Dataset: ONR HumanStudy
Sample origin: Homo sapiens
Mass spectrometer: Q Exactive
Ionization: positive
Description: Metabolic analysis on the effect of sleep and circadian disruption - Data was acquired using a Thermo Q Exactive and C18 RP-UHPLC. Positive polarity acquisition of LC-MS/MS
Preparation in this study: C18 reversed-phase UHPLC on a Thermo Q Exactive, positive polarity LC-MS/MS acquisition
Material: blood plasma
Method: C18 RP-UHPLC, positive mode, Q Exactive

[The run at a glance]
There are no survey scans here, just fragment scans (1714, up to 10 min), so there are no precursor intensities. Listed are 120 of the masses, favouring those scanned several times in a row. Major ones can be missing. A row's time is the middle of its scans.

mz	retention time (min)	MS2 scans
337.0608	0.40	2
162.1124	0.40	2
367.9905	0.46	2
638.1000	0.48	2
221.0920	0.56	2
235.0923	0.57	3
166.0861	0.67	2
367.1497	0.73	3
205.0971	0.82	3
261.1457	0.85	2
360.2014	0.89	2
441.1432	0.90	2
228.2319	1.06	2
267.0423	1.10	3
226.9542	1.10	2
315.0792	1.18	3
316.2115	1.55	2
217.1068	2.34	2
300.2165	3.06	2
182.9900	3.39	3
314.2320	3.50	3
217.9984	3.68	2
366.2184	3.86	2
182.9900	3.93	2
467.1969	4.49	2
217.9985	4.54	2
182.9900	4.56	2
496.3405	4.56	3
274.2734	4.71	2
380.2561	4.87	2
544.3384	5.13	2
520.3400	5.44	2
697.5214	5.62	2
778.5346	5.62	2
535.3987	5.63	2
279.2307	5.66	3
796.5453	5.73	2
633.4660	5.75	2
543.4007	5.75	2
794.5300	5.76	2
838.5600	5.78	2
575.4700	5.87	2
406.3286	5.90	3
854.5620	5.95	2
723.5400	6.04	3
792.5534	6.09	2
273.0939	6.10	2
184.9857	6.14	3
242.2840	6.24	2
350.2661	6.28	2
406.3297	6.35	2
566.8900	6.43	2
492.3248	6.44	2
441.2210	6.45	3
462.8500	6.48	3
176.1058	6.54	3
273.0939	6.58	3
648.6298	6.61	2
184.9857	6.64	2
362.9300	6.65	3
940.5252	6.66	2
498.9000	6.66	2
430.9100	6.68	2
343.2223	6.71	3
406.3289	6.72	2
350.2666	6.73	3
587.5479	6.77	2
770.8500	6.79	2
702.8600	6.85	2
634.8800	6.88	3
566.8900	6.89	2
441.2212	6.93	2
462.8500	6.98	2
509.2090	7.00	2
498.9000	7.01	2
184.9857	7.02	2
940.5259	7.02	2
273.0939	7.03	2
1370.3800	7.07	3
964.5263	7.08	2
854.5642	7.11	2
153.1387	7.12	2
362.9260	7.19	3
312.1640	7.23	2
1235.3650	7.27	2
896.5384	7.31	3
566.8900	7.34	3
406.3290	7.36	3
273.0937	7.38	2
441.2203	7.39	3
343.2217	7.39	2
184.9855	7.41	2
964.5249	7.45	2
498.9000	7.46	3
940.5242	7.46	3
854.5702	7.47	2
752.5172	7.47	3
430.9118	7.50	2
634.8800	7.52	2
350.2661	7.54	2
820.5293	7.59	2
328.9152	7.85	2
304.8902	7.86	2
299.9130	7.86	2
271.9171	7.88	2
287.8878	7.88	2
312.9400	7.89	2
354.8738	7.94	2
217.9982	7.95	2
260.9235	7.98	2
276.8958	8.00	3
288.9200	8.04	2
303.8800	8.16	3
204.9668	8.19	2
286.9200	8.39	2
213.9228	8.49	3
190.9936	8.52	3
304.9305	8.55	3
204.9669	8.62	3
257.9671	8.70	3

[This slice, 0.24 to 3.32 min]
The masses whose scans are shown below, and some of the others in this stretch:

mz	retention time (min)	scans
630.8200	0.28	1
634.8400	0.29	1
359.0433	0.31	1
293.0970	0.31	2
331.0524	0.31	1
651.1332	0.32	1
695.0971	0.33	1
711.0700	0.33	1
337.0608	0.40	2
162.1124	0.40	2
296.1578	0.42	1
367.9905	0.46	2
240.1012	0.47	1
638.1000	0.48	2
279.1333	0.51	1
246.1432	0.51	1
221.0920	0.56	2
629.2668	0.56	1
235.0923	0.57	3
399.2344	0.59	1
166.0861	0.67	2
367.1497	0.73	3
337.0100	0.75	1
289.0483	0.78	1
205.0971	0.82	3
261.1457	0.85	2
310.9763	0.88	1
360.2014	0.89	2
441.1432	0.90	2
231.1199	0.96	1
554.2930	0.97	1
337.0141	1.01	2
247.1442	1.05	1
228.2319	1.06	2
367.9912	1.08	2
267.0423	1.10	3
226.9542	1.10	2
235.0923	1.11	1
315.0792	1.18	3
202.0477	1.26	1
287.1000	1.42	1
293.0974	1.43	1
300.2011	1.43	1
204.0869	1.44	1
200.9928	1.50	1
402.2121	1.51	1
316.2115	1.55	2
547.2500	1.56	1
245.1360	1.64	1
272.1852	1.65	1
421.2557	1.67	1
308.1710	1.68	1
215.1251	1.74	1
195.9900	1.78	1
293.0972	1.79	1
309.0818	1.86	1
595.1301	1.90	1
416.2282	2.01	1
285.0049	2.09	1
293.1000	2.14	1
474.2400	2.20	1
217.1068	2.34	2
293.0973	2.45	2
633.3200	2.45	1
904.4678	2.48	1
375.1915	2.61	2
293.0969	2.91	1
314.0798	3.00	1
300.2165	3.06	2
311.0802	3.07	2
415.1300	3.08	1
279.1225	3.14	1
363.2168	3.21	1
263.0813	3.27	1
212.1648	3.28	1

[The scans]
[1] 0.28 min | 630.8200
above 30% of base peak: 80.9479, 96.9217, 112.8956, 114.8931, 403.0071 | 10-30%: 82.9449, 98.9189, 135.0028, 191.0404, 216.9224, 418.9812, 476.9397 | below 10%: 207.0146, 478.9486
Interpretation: Likely inorganic or metal-containing ion. Confidence 0.80.

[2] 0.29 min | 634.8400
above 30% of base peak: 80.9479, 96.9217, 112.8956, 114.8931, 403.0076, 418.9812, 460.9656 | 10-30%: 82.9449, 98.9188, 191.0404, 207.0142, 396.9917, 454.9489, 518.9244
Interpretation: Likely inorganic or metal-containing ion. Confidence 0.80.

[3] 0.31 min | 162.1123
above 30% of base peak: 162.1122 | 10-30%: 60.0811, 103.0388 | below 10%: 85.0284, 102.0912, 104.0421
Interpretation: Composition C7H16NO3+; not identified further. Confidence 1.00.

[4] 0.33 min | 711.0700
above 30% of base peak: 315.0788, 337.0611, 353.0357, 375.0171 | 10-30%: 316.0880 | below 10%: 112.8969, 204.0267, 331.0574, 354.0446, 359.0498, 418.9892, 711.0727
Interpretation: Tentative formulas, best first: C28H23O22+, score 0.37.

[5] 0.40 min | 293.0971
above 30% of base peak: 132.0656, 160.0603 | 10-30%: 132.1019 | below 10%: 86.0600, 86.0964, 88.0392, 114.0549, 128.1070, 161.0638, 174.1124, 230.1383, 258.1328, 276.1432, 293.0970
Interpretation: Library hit: EDTA; C10H16N2O8; [M+H]+; OC(=O)CN(CCN(CC(=O)O)CC(=O)O)CC(=O)O.

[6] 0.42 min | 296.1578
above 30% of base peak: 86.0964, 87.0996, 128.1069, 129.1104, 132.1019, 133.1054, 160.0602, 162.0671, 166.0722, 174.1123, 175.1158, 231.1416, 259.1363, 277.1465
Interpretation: Ion C12H23N3NaO4+, likely [M+Na]+ of C12H23N3O4; structure open. Another ion of the same compound would help confirm this. Confidence 0.74.

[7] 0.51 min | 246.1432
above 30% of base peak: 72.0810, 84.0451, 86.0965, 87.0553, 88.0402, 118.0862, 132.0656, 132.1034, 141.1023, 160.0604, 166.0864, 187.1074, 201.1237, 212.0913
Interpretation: Ion formula probably C10H20N3O4+. Confidence 0.77.
Chance of each structure for C10H19N3O4 [M+H]+:
21% Asparaginyl-Isoleucine, CCC(C)C(NC(=O)C(N)CC(N)=O)C(=O)O
6% Asn-Leu, CC(C)CC(NC(=O)C(N)CC(N)=O)C(=O)O
73% something else

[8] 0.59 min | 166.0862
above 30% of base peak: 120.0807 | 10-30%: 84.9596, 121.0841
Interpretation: Putatively Phenylalanine (C9H11NO2, [M+H]+): NC(Cc1ccccc1)C(=O)O

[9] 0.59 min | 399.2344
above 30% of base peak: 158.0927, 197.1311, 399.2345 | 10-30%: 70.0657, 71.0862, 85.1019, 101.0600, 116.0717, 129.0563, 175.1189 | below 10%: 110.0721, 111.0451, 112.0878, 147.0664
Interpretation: Likely Pyroglutamylisoleucylarginine, CCC(C)C(NC(=O)C1CCC(=O)N1)C(=O)NC(CCCN=C(N)N)C(=O)O or a close isomer (C17H30N6O5, [M+H]+). Confidence 0.73.
Chance of each structure for C17H30N6O5 [M+H]+:
13% Pyroglutamylisoleucylarginine, CCC(C)C(NC(=O)C1CCC(=O)N1)C(=O)NC(CCCN=C(N)N)C(=O)O
13% CC(C)CC(NC(=O)C1CCC(=O)N1)C(=O)NC(CCCN=C(N)N)C(=O)O
74% something else

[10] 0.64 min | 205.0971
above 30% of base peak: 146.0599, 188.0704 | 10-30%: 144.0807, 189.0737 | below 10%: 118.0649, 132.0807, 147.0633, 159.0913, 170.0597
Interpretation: Tryptophan, C11H12N2O2, [M+H]+, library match (level 2). SMILES NC(Cc1c[nH]c2ccccc12)C(=O)O Ambiguous: O=C(O)CNCc1c[nH]c2ccccc12 fits too.

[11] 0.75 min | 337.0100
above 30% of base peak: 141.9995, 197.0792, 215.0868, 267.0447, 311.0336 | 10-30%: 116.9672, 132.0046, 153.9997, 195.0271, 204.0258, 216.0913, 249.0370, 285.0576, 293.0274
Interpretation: Unknown.

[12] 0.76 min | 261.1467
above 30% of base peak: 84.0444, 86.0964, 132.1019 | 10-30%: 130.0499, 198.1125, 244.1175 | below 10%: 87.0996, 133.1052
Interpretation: Putatively gamma-Glutamylleucine (C11H20N2O5, [M+H]+): CC(C)CC(N=C(O)CCC(N)C(=O)O)C(=O)O No standard was run, so an isomer is possible.

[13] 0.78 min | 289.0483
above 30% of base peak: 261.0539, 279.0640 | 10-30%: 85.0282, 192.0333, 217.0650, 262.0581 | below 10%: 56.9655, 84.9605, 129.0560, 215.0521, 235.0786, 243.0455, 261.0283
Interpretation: Ion formula probably C18H9O4+. Confidence 0.58.

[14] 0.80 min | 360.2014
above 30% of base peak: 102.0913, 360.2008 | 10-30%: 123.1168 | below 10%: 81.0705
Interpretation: Assigned ions: 123.1168 C9H15+, 102.0913 C5H12NO+, 81.0705 C6H9+. Ion C17H30NO7+, likely [M+H]+ of C17H29NO7; structure open. Confidence 0.92.
Chance of each structure for C17H29NO7 [M+H]+:
13% CC1(C)CC(OC(=O)CC(CC(=O)O)C(=O)O)CC(C)(C)N1CCO (in silico)
87% something else

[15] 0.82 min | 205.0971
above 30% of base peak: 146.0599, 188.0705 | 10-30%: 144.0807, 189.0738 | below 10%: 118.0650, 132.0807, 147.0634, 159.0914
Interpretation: Neutral losses: H3N (ammonia) to 188.0705, CH2O2 (formic acid (or H2O + CO)) to 159.0914. Marker ions: 159.0914 tryptophan immonium. Neutral formula C11H12N2O2 ([M+H]+); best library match Tryptophan, SMILES c1ccc2[nH]cc(CC(N)C(=O)O)c2c1. Ambiguous: O=C(O)CNCc1c[nH]c2ccccc12 fits too.

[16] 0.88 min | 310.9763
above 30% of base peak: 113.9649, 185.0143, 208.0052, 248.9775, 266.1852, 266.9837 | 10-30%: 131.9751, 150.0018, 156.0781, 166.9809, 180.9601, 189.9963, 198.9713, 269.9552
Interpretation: Likely iron adduct ion: FeC10H11N2O4S+. Confidence 0.69.

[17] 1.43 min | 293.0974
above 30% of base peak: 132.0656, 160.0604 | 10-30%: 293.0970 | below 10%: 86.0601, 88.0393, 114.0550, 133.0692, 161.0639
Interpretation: Putatively EDTA (C10H16N2O8, [M+H]+): O=C(O)CN(CCN(CC(=O)O)CC(=O)O)CC(=O)O

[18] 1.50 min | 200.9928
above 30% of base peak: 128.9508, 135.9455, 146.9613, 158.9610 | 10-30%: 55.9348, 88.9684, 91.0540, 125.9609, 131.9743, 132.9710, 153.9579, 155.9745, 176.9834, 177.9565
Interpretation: Likely inorganic or metal-containing ion. Confidence 0.80.

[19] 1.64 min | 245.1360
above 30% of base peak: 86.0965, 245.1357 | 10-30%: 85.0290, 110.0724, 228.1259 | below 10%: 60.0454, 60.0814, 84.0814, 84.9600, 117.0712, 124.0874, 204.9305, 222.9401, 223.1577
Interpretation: Low-mass fragments fit 86.0965 C5H12N+, 84.0814 C5H10N+, 60.0814 C3H10N+. Commonly read as 86.0965 (leucine or isoleucine immonium), 84.0814 (lysine or pipecolate immonium), though other structures fit.

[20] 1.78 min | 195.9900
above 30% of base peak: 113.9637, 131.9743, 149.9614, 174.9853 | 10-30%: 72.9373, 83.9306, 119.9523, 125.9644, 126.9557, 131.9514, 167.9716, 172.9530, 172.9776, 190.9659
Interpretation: Likely inorganic or metal-containing ion. Confidence 0.80.

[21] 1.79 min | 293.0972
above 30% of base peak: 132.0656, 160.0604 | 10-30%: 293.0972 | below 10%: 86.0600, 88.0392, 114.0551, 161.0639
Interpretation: Fragment formulas: 160.0604 C6H10NO4+, 132.0656 C5H10NO3+, 114.0551 C5H8NO2+. [M+H]+, C10H16N2O8, O=C(O)CN(CCN(CC(=O)O)CC(=O)O)CC(=O)O, EDTA [level 2]

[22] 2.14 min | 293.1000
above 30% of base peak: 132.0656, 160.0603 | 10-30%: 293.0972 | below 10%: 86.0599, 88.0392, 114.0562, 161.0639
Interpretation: Peaks explained: 160.0603 C6H10NO4+, 132.0656 C5H10NO3+. Neutral formula C10H16N2O8 ([M+H]+); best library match EDTA, SMILES O=C(O)CN(CCN(CC(=O)O)CC(=O)O)CC(=O)O.

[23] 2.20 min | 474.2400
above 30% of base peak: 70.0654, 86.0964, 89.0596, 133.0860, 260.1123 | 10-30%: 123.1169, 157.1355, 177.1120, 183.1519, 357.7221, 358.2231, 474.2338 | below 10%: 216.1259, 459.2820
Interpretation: Low-mass fragments fit 123.1169 C9H15+, 89.0596 C4H9O2+, 86.0964 C5H12N+, 70.0654 C4H8N+. Commonly read as 89.0596 (polyethylene glycol unit), 86.0964 (leucine or isoleucine immonium), 70.0654 (proline immonium), though other structures fit.

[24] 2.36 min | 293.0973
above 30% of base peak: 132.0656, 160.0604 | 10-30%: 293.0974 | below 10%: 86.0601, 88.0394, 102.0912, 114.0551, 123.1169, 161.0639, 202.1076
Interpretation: EDTA, C10H16N2O8, [M+H]+, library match (level 2). SMILES O=C(O)CN(CCN(CC(=O)O)CC(=O)O)CC(=O)O

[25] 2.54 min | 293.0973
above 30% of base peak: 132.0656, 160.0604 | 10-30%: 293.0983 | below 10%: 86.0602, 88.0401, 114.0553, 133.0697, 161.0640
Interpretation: Neutral formula C10H16N2O8 ([M+H]+); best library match EDTA, SMILES C(=O)(O)CN(CCN(CC(=O)O)CC(=O)O)CC(=O)O.

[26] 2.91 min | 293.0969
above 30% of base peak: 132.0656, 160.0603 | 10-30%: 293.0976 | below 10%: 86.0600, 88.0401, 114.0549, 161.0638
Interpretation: Level 2: EDTA | C10H16N2O8 | [M+H]+ | O=C(O)CN(CCN(CC(=O)O)CC(=O)O)CC(=O)O

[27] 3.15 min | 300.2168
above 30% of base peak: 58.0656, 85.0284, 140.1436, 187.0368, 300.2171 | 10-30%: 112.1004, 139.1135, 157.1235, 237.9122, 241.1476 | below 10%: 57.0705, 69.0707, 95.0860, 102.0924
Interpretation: Assigned ions: 140.1436 C9H18N+, 85.0284 C4H5O2+, 58.0656 C3H8N+. Composition C16H30NO4+; not identified further. Confidence 0.99.

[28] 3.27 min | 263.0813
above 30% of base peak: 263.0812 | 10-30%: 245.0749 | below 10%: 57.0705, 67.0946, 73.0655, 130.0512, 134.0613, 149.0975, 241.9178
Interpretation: Low-mass fragments fit 73.0655 C4H9O+, 57.0705 C4H9+.

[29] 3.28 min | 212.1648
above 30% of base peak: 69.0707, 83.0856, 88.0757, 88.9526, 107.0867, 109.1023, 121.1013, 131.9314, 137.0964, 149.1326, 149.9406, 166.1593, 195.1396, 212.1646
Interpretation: Composition C12H22NO2+; not identified further. Confidence 0.99.
Chance of each structure for C12H21NO2 [M+H]+:
10% azacyclotridecane-2,13-dione, O=C1CCCCCCCCCCC(=O)N1
90% something else

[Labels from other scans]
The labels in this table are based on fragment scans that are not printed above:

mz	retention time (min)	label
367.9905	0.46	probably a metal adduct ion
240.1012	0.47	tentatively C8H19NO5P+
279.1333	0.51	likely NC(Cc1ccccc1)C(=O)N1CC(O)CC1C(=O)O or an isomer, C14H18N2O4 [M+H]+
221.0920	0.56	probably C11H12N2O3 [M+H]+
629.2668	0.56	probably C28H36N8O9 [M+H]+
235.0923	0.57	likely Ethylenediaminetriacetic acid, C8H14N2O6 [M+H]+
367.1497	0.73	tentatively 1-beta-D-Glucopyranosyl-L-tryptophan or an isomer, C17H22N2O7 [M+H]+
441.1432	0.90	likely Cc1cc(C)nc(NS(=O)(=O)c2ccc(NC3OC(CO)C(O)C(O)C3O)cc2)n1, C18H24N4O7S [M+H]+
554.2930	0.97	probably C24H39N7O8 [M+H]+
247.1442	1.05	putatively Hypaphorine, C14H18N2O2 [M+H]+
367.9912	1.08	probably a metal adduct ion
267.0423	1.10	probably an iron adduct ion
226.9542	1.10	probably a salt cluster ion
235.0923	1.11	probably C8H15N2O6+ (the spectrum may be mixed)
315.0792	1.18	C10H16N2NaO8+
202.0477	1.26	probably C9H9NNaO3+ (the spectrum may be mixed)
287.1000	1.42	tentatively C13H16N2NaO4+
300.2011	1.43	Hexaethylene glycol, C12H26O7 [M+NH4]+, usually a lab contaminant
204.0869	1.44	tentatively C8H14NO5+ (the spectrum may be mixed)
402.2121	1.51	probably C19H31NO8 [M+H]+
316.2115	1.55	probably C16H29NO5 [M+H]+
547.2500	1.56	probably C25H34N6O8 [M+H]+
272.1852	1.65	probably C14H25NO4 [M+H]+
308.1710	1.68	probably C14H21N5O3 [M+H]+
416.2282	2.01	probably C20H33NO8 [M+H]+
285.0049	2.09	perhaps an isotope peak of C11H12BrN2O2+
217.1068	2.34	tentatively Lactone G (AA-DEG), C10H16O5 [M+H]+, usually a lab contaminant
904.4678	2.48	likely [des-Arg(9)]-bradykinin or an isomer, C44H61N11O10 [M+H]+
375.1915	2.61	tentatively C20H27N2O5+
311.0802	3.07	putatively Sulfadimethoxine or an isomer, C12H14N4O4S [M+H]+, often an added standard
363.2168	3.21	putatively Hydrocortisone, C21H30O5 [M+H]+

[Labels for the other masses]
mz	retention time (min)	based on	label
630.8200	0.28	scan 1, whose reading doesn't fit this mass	unknown
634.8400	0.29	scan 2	probably an inorganic or metal-containing ion
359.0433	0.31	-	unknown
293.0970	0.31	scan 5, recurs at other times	putatively EDTA, C10H16N2O8 [M+H]+, usually a lab contaminant (perhaps background, or a peak's tail)
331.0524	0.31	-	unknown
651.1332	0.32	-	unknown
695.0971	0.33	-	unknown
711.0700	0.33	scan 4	unknown
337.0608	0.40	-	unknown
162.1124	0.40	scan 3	C7H16NO3+
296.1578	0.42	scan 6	probably C12H23N3O4 [M+Na]+
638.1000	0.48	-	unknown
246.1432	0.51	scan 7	tentatively C10H20N3O4+
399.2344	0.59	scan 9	likely Pyroglutamylisoleucylarginine or an isomer, C17H30N6O5 [M+H]+
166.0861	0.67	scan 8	putatively Phenylalanine, C9H11NO2 [M+H]+
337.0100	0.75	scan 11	unknown
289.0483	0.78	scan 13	tentatively C18H9O4+
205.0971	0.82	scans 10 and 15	putatively Tryptophan or an isomer, C11H12N2O2 [M+H]+
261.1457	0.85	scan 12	putatively gamma-Glutamylleucine or an isomer, C11H20N2O5 [M+H]+
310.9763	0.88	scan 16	probably an iron adduct ion
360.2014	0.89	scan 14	probably C17H29NO7 [M+H]+
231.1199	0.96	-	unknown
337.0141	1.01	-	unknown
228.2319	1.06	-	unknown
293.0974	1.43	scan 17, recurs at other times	putatively EDTA, C10H16N2O8 [M+H]+, usually a lab contaminant (perhaps background, or a peak's tail)
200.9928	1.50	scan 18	probably an inorganic or metal-containing ion
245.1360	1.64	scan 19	unknown
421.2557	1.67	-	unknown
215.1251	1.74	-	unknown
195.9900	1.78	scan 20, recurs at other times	probably an inorganic or metal-containing ion (perhaps background, or a peak's tail)
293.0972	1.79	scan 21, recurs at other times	putatively EDTA, C10H16N2O8 [M+H]+, usually a lab contaminant (perhaps background, or a peak's tail)
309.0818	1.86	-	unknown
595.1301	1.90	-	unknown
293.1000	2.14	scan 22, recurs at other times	putatively EDTA, C10H16N2O8 [M+H]+, usually a lab contaminant (perhaps background, or a peak's tail)
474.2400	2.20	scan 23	unknown
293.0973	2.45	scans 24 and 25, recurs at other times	putatively EDTA, C10H16N2O8 [M+H]+, usually a lab contaminant (perhaps background, or a peak's tail)
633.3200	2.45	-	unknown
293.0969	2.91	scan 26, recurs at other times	putatively EDTA, C10H16N2O8 [M+H]+, usually a lab contaminant (perhaps background, or a peak's tail)
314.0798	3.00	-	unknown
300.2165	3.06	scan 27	C16H30NO4+
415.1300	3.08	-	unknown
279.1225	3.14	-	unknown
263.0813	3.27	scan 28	unknown
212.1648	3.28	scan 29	C12H22NO2+